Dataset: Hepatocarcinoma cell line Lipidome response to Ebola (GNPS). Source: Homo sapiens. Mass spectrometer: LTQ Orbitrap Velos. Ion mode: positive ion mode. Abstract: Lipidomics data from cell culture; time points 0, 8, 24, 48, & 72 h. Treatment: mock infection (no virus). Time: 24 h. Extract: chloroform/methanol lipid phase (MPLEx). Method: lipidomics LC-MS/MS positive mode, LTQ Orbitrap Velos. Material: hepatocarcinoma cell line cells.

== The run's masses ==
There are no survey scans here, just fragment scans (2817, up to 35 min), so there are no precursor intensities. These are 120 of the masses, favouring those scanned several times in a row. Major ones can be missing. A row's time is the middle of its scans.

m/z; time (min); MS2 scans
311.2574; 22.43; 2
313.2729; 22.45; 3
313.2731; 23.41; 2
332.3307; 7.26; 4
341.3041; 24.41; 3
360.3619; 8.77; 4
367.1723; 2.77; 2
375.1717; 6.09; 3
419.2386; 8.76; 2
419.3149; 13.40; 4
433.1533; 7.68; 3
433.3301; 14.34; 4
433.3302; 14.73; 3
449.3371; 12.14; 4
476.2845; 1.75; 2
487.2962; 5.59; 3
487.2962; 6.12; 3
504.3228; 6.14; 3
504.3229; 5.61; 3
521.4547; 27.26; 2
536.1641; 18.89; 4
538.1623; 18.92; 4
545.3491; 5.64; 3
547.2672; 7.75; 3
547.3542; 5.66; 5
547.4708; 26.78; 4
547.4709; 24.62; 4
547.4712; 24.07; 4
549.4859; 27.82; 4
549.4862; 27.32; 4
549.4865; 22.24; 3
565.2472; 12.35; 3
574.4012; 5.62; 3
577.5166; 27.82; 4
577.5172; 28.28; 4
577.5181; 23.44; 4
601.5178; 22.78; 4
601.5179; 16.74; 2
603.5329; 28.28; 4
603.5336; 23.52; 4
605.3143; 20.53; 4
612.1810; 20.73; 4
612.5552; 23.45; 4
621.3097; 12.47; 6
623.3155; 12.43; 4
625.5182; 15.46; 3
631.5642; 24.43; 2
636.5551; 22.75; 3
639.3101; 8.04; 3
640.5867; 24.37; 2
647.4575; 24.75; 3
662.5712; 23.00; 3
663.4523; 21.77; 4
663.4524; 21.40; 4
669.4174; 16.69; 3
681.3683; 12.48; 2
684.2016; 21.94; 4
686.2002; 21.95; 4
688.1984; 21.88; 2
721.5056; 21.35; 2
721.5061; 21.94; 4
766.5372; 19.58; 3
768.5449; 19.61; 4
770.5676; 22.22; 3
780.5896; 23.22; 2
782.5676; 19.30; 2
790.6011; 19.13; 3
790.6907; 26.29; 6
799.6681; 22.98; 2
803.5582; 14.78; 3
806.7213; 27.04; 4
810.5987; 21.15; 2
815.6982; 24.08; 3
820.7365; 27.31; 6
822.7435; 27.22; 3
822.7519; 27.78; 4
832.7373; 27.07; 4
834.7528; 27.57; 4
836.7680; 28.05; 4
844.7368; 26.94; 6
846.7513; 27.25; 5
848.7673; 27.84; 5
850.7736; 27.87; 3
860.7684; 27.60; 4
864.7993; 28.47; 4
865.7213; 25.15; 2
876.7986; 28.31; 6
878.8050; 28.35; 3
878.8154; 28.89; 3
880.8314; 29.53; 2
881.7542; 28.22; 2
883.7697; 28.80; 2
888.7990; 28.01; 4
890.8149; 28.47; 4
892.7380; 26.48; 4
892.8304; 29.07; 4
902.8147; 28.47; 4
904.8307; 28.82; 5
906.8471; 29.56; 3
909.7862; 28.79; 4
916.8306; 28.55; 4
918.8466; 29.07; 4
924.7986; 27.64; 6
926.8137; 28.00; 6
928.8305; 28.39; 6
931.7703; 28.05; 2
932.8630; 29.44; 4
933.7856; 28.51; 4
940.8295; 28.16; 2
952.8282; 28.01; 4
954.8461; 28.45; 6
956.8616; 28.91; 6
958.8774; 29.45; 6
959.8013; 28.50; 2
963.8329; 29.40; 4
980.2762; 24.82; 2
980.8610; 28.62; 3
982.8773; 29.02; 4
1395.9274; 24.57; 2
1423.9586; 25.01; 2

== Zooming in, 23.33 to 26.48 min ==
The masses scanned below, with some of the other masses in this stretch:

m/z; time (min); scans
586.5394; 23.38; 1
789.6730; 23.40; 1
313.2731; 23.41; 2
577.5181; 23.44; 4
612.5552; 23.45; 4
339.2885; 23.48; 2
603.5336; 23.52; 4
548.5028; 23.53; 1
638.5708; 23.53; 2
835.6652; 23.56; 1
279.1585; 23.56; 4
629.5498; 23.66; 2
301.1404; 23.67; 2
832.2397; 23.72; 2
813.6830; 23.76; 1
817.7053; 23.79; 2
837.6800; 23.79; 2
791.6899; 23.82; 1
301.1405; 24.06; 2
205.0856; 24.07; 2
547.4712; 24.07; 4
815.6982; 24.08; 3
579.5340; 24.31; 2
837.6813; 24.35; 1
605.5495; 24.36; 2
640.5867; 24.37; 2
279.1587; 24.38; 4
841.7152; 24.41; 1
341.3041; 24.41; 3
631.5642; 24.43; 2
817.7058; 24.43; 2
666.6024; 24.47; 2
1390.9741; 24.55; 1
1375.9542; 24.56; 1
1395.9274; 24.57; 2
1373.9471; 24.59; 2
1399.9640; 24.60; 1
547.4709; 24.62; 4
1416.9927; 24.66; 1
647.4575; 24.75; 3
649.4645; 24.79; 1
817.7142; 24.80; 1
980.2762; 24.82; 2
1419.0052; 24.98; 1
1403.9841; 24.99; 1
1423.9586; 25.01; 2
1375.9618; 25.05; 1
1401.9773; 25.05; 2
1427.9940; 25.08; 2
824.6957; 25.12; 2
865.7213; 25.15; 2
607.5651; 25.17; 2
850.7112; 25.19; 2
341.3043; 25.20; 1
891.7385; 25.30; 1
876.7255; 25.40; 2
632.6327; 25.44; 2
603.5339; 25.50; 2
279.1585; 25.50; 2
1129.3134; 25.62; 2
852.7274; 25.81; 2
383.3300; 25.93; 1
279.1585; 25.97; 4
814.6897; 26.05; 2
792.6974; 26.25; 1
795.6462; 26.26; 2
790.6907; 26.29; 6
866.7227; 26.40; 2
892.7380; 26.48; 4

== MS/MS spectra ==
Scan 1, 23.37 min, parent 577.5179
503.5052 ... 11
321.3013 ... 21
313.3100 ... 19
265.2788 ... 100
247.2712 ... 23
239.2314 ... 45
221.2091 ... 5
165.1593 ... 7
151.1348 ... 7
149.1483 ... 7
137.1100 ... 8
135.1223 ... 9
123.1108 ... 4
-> Ion formula C37H69O4+; adduct and structure open. This scan alone may not settle the call. Much of the strong signal is not assigned to this ion.

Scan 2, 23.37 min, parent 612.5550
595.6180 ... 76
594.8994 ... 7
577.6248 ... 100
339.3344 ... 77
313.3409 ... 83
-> Best ion formula, uncertain: C37H74NO5+. This scan alone may not settle the call. Much of the strong signal is not assigned to this ion.

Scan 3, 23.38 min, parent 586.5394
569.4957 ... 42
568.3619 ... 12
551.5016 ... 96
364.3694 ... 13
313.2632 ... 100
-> Ion formula C35H72NO5+; adduct and structure open. This scan alone may not settle the call.

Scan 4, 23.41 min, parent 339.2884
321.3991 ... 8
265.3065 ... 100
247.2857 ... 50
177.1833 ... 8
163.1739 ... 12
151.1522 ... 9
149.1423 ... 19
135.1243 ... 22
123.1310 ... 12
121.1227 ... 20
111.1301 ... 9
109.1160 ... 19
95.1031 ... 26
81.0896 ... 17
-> Ion formula C21H39O3+; adduct and structure open. This scan alone may not settle the call. Much of the strong signal is not assigned to this ion.

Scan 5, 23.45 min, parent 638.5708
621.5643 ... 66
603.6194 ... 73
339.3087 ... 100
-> Ion formula C39H76NO5+; adduct and structure open. This scan alone may not settle the call. Much of the strong signal is not assigned to this ion.

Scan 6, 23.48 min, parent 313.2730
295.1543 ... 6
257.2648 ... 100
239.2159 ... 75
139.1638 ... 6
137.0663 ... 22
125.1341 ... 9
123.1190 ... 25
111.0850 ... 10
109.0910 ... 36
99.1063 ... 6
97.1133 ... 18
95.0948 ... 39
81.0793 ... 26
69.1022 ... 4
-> Best ion formula, uncertain: C19H37O3+. This scan alone may not settle the call. Much of the strong signal is not assigned to this ion.

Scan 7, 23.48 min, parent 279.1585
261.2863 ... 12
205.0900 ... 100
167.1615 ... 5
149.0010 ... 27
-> Ion formula C16H23O4+; adduct and structure open. This scan alone may not settle the call. Much of the strong signal is not assigned to this ion.

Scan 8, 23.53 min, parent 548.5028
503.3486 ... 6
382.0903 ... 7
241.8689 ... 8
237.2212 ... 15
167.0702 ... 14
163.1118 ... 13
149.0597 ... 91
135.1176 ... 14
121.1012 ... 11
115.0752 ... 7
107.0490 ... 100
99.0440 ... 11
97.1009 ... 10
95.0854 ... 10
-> Likely Irganox 1076, CCCCCCCCCCCCCCCCCCOC(=O)CCc1cc(C(C)(C)C)c(O)c(C(C)(C)C)c1 or a close isomer (C35H62O3, [M+NH4]+). Estimated probability 0.79. Likely class: Fatty Acyls.
Ranked candidates for C35H62O3 [M+NH4]+: 0.29 Irganox 1076, CCCCCCCCCCCCCCCCCCOC(=O)CCc1cc(C(C)(C)C)c(O)c(C(C)(C)C)c1; 0.23 hexacosyl 3-(4-hydroxyphenyl)propanoate, CCCCCCCCCCCCCCCCCCCCCCCCCCOC(=O)CCc1ccc(O)cc1; 0.48 other
Peak assignments: 95.0854: C7H11+; 97.1009: C7H13+; 99.0440: C5H7O2+; 107.0490: C7H7O+; 115.0752: C6H11O2+; 121.1012: C9H13+; 135.1176: C10H15+; 149.0597: C9H9O2+; 163.1118: C11H15O+; 167.0702: C9H11O3+; 237.2212: C16H29O+

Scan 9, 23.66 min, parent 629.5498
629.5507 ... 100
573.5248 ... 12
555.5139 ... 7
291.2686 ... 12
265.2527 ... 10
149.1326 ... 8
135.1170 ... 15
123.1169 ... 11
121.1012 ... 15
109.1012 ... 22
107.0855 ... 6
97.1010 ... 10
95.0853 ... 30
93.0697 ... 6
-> Best ion formula, uncertain: C41H73O4+.
Peak assignments: 93.0697: C7H9+; 95.0853: C7H11+; 97.1010: C7H13+; 107.0855: C8H11+; 109.1012: C8H13+; 121.1012: C9H13+; 123.1169: C9H15+; 135.1170: C10H15+; 149.1326: C11H17+; 265.2527: C18H33O+; 291.2686: C20H35O+; 555.5139: C38H67O2+ (C3H6O2 lost); 573.5248: C38H69O3+ (C3H4O lost); 629.5507: C41H73O4+ precursor

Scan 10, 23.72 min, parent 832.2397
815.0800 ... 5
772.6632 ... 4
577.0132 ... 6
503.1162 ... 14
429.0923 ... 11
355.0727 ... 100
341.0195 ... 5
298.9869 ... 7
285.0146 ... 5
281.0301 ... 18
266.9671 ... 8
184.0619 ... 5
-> Likely siloxane background ion. This scan alone may not settle the call. Estimated probability 0.93.

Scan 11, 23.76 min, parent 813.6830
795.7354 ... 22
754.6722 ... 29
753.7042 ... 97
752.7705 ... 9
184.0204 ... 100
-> Best ion formula, uncertain: C47H94N2O6P+. This scan alone may not settle the call.

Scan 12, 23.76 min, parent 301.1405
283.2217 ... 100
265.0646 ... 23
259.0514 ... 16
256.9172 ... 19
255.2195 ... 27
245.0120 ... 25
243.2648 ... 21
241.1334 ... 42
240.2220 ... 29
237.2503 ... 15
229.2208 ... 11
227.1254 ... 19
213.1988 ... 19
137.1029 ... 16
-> Best ion formula, uncertain: C16H22NaO4+. This scan alone may not settle the call. Much of the strong signal is not assigned to this ion.

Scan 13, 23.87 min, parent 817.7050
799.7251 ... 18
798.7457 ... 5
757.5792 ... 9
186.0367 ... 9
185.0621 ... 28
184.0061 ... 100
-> Best ion formula, uncertain: C47H96N2O6P+. What was isolated is the M+2 isotope of that ion.

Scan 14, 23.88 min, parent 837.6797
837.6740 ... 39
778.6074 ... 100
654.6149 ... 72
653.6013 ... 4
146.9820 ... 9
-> Likely the lipid SM 42:1;O2 (C47H95N2O6P, [M+Na]+). Estimated probability 0.87.
Peak assignments: 146.9820: C2H5NaO4P+; 654.6149: C42H81NNaO2+; 778.6074: C44H86NNaO6P+ (C3H9N lost); 837.6740: C47H95N2NaO6P+ precursor

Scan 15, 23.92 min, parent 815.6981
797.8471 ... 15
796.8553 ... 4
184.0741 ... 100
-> Lipid: SM 42:1;O2 (C47H95N2O6P, [M+H]+). Sum composition; the individual chains are not resolved.
Peak assignments: 184.0741: C5H15NO4P+

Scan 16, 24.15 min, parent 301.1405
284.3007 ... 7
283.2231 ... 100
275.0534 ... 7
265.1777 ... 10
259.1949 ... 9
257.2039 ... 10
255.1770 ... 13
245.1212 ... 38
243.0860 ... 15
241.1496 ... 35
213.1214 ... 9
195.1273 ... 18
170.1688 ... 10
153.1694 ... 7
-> Ion formula C16H22NaO4+; adduct and structure open. Another ion of the same compound would help confirm this. Much of the strong signal is not assigned to this ion.

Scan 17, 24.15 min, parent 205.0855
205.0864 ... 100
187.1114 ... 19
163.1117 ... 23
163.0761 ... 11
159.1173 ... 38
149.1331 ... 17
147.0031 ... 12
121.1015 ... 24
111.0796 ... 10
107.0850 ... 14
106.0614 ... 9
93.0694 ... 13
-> Ion formula C12H13O3+; adduct and structure open. This scan alone may not settle the call.

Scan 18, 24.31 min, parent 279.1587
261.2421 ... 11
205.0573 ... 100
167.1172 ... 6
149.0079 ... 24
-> Ion formula C16H23O4+; adduct and structure open. This scan alone may not settle the call. Much of the strong signal is not assigned to this ion.

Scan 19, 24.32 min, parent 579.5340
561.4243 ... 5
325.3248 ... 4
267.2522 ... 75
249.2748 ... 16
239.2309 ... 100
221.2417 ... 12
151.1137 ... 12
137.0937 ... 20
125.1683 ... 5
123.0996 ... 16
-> Ion formula C37H71O4+; adduct and structure open. This scan alone may not settle the call.

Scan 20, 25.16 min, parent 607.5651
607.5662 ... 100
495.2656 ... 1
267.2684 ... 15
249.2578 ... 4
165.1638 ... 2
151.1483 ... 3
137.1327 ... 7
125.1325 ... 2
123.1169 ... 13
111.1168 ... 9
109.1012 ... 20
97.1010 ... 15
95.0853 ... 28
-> Ion formula C39H75O4+; adduct and structure open. Estimated probability 1.00. Likely class: Glycerolipids.
Peak assignments: 95.0853: C7H11+; 97.1010: C7H13+; 109.1012: C8H13+; 111.1168: C8H15+; 123.1169: C9H15+; 125.1325: C9H17+; 137.1327: C10H17+; 151.1483: C11H19+; 165.1638: C12H21+; 249.2578: C18H33+; 267.2684: C18H35O+; 607.5662: C39H75O4+ precursor

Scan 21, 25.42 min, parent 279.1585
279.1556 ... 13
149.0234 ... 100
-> C16H23O4+; most likely C16H22O4 as [M+H]+. No structure assigned. Estimated probability 0.91. Likely class: Benzene and substituted derivatives.
Ranked candidates for C16H22O4 [M+H]+: 0.29 Diisobutyl phthalate, CC(C)COC(=O)c1ccccc1C(=O)OCC(C)C; 0.07 Dibutyl phthalate, CCCCOC(=O)c1ccccc1C(=O)OCCCC; 0.06 Octyl hydrogen phthalate, CCCCCCCCOC(=O)c1ccccc1C(=O)O; 0.58 other
Peak assignments: 149.0234: C8H5O3+

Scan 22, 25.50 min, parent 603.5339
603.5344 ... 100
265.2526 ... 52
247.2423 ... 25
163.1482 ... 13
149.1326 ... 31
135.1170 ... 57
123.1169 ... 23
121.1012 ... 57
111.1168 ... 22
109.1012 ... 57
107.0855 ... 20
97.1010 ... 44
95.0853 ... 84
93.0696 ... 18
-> C39H71O4+; most likely C39H72O5 as [M+H-H2O]+. No structure assigned. Estimated probability 0.96. Likely class: Glycerolipids.
Peak assignments: 93.0696: C7H9+; 95.0853: C7H11+; 97.1010: C7H13+; 107.0855: C8H11+; 109.1012: C8H13+; 111.1168: C8H15+; 121.1012: C9H13+; 123.1169: C9H15+; 135.1170: C10H15+; 149.1326: C11H17+; 163.1482: C12H19+; 247.2423: C18H31+; 265.2526: C18H33O+; 603.5344: C39H71O4+ precursor

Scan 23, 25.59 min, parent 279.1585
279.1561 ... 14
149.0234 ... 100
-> C16H23O4+; most likely C16H22O4 as [M+H]+. No structure assigned. Estimated probability 0.95. Likely class: Benzene and substituted derivatives.
Ranked candidates for C16H22O4 [M+H]+: 0.29 Diisobutyl phthalate, CC(C)COC(=O)c1ccccc1C(=O)OCC(C)C; 0.08 Dibutyl phthalate, CCCCOC(=O)c1ccccc1C(=O)OCCCC; 0.07 Octyl hydrogen phthalate, CCCCCCCCOC(=O)c1ccccc1C(=O)O; 0.56 other
Peak assignments: 149.0234: C8H5O3+; 279.1561: C16H23O4+ precursor

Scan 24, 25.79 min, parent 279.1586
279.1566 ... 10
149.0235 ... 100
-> C16H23O4+; most likely C16H22O4 as [M+H]+. No structure assigned. Estimated probability 0.95. Likely class: Benzene and substituted derivatives.
Ranked candidates for C16H22O4 [M+H]+: 0.29 Diisobutyl phthalate, CC(C)COC(=O)c1ccccc1C(=O)OCC(C)C; 0.07 Dibutyl phthalate, CCCCOC(=O)c1ccccc1C(=O)OCCCC; 0.06 Octyl hydrogen phthalate, CCCCCCCCOC(=O)c1ccccc1C(=O)O; 0.58 other
Peak assignments: 149.0235: C8H5O3+; 279.1566: C16H23O4+ precursor

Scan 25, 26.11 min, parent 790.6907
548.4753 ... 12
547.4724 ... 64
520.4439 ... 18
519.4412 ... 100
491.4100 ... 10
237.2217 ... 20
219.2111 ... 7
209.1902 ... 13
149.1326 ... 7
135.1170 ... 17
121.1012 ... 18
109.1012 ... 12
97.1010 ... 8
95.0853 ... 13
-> Lipid: TG 46:3 (C49H88O6, [M+NH4]+).
Peak assignments: 95.0853: C7H11+; 97.1010: C7H13+; 109.1012: C8H13+; 121.1012: C9H13+; 135.1170: C10H15+; 149.1326: C11H17+; 209.1902: C14H25O+; 219.2111: C16H27+; 237.2217: C16H29O+; 491.4100: C31H55O4+; 519.4412: C33H59O4+; 547.4724: C35H63O4+

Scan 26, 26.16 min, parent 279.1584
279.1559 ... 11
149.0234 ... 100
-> C16H23O4+; most likely C16H22O4 as [M+H]+. No structure assigned. Estimated probability 0.95. Likely class: Benzene and substituted derivatives.
Ranked candidates for C16H22O4 [M+H]+: 0.29 Dibutyl phthalate, CCCCOC(=O)c1ccccc1C(=O)OCCCC; 0.08 Diisobutyl phthalate, CC(C)COC(=O)c1ccccc1C(=O)OCC(C)C; 0.07 Octyl hydrogen phthalate, CCCCCCCCOC(=O)c1ccccc1C(=O)O; 0.56 other
Peak assignments: 149.0234: C8H5O3+; 279.1559: C16H23O4+ precursor

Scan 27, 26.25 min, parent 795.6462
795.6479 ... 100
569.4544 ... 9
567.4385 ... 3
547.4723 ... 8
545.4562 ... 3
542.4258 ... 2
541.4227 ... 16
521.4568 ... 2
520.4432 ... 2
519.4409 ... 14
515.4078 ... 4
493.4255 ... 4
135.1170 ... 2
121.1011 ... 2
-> Appears at about the same time as scan 25, and the two masses fit one molecule, C49H88O6, as [M+NH4]+ there and [M+Na]+ here. That would make the ion C49H88NaO6+.
Peak assignments: 121.1011: C9H13+; 135.1170: C10H15+; 493.4255: C31H57O4+; 519.4409: C33H59O4+; 521.4568: C33H61O4+; 541.4227: C33H58NaO4+; 545.4562: C35H61O4+; 547.4723: C35H63O4+; 567.4385: C35H60NaO4+; 795.6479: C49H88NaO6+ precursor

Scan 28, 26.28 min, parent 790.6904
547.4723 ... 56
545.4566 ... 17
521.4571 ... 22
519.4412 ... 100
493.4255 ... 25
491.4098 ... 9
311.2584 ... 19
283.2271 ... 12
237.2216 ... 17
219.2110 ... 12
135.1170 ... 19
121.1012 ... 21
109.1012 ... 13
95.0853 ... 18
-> Lipid: TG 46:3 (C49H88O6, [M+NH4]+).
Peak assignments: 95.0853: C7H11+; 109.1012: C8H13+; 121.1012: C9H13+; 135.1170: C10H15+; 219.2110: C16H27+; 237.2216: C16H29O+; 283.2271: C17H31O3+; 311.2584: C19H35O3+; 491.4098: C31H55O4+; 493.4255: C31H57O4+; 519.4412: C33H59O4+; 521.4571: C33H61O4+; 545.4566: C35H61O4+; 547.4723: C35H63O4+

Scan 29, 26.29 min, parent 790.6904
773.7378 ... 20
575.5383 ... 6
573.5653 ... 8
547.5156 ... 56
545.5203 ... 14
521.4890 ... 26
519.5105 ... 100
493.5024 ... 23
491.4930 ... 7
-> Ion formula C49H92NO6+; adduct and structure open. This scan alone may not settle the call.

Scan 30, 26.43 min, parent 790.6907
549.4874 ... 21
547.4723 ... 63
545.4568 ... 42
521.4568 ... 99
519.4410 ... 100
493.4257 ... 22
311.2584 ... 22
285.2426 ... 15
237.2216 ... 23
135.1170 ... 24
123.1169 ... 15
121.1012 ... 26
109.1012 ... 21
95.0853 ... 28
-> [M+NH4]+ of TG 46:3, C49H88O6 (rule-based lipid annotation).
Peak assignments: 95.0853: C7H11+; 109.1012: C8H13+; 121.1012: C9H13+; 123.1169: C9H15+; 135.1170: C10H15+; 237.2216: C16H29O+; 285.2426: C17H33O3+; 311.2584: C19H35O3+; 493.4257: C31H57O4+; 519.4410: C33H59O4+; 521.4568: C33H61O4+; 545.4568: C35H61O4+; 547.4723: C35H63O4+; 549.4874: C35H65O4+

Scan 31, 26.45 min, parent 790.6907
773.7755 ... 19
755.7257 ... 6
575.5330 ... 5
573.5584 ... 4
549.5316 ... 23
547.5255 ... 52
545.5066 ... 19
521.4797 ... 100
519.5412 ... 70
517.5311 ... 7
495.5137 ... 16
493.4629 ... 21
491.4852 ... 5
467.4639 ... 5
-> Best ion formula, uncertain: C49H92NO6+.

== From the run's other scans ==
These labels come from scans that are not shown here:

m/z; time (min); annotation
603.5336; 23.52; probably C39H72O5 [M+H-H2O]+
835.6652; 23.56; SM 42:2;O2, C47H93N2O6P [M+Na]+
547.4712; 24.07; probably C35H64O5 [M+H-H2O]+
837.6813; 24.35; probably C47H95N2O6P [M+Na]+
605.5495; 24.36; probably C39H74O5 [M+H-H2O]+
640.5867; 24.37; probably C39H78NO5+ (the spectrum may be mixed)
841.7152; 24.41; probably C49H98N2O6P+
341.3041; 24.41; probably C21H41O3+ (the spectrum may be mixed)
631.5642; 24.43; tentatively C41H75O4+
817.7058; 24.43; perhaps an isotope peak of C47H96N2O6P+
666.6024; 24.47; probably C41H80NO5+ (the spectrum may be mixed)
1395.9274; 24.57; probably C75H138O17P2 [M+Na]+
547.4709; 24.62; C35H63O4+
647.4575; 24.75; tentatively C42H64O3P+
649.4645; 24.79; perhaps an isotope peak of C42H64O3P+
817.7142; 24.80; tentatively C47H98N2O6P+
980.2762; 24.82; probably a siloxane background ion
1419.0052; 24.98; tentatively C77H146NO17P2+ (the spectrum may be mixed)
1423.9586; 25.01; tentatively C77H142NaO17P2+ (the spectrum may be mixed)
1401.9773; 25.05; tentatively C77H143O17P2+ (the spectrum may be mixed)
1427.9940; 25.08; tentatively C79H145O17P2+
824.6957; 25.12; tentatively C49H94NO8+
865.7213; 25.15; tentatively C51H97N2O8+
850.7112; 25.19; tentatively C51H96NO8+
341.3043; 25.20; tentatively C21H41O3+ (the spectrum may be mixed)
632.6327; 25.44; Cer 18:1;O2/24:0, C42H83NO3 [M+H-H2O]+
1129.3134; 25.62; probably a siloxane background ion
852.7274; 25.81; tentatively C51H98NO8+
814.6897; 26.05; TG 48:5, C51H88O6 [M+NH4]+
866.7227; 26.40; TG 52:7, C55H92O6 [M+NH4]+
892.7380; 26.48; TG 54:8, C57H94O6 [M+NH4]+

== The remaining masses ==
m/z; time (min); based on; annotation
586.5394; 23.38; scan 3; probably C35H72NO5+
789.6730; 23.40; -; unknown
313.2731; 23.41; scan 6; tentatively C19H37O3+ (the spectrum may be mixed)
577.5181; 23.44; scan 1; probably C37H69O4+ (the spectrum may be mixed)
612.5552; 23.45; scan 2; tentatively C37H74NO5+ (the spectrum may be mixed)
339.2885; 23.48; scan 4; probably C21H39O3+ (the spectrum may be mixed)
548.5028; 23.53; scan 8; likely Irganox 1076 or an isomer, C35H62O3 [M+NH4]+, usually a lab contaminant
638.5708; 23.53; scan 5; probably C39H76NO5+ (the spectrum may be mixed)
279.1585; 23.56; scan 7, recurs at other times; probably C16H23O4+ (the spectrum may be mixed) (perhaps background, or a peak's tail)
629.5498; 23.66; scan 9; tentatively C41H73O4+
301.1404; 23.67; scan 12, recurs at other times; tentatively C16H22NaO4+ (the spectrum may be mixed) (perhaps background, or a peak's tail)
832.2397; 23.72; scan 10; probably a siloxane background ion
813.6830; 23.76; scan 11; tentatively C47H94N2O6P+
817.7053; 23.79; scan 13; perhaps an isotope peak of C47H96N2O6P+
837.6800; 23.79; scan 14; likely SM 42:1;O2, C47H95N2O6P [M+Na]+
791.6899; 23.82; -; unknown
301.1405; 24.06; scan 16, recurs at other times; probably C16H22NaO4+ (the spectrum may be mixed) (perhaps background, or a peak's tail)
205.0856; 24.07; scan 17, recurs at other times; probably C12H13O3+ (perhaps background, or a peak's tail)
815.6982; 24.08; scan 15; SM 42:1;O2, C47H95N2O6P [M+H]+
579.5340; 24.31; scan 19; probably C37H71O4+
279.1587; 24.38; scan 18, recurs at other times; probably C16H23O4+ (the spectrum may be mixed) (perhaps background, or a peak's tail)
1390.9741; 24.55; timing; probably [M+NH4]+ of the molecule that gives 1395.9274 (C75H138O17P2)
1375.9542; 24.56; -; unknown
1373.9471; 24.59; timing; probably [M+H]+ of the molecule that gives 1395.9274 (C75H138O17P2)
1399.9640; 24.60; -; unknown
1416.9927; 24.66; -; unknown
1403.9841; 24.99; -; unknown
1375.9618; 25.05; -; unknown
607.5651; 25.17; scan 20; C39H75O4+
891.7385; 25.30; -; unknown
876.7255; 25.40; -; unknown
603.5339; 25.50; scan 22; probably C39H72O5 [M+H-H2O]+
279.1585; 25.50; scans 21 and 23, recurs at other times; probably C16H22O4 [M+H]+ (perhaps background, or a peak's tail)
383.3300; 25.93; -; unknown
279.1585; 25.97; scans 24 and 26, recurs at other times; probably C16H22O4 [M+H]+ (perhaps background, or a peak's tail)
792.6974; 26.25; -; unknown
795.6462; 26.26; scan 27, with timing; probably [M+Na]+ of the molecule that gives 790.6907 (TG 46:3)
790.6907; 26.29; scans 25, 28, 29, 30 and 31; TG 46:3, C49H88O6 [M+NH4]+

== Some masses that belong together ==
- At 24.57 min, 3 masses probably come from one molecule, C75H138O17P2: 1395.9274 [M+Na]+, 1373.9471 [M+H]+ and 1390.9741 [M+NH4]+.
- At 26.29 min, 2 masses probably come from one molecule, TG 46:3 (C49H88O6): 790.6907 [M+NH4]+ and 795.6462 [M+Na]+.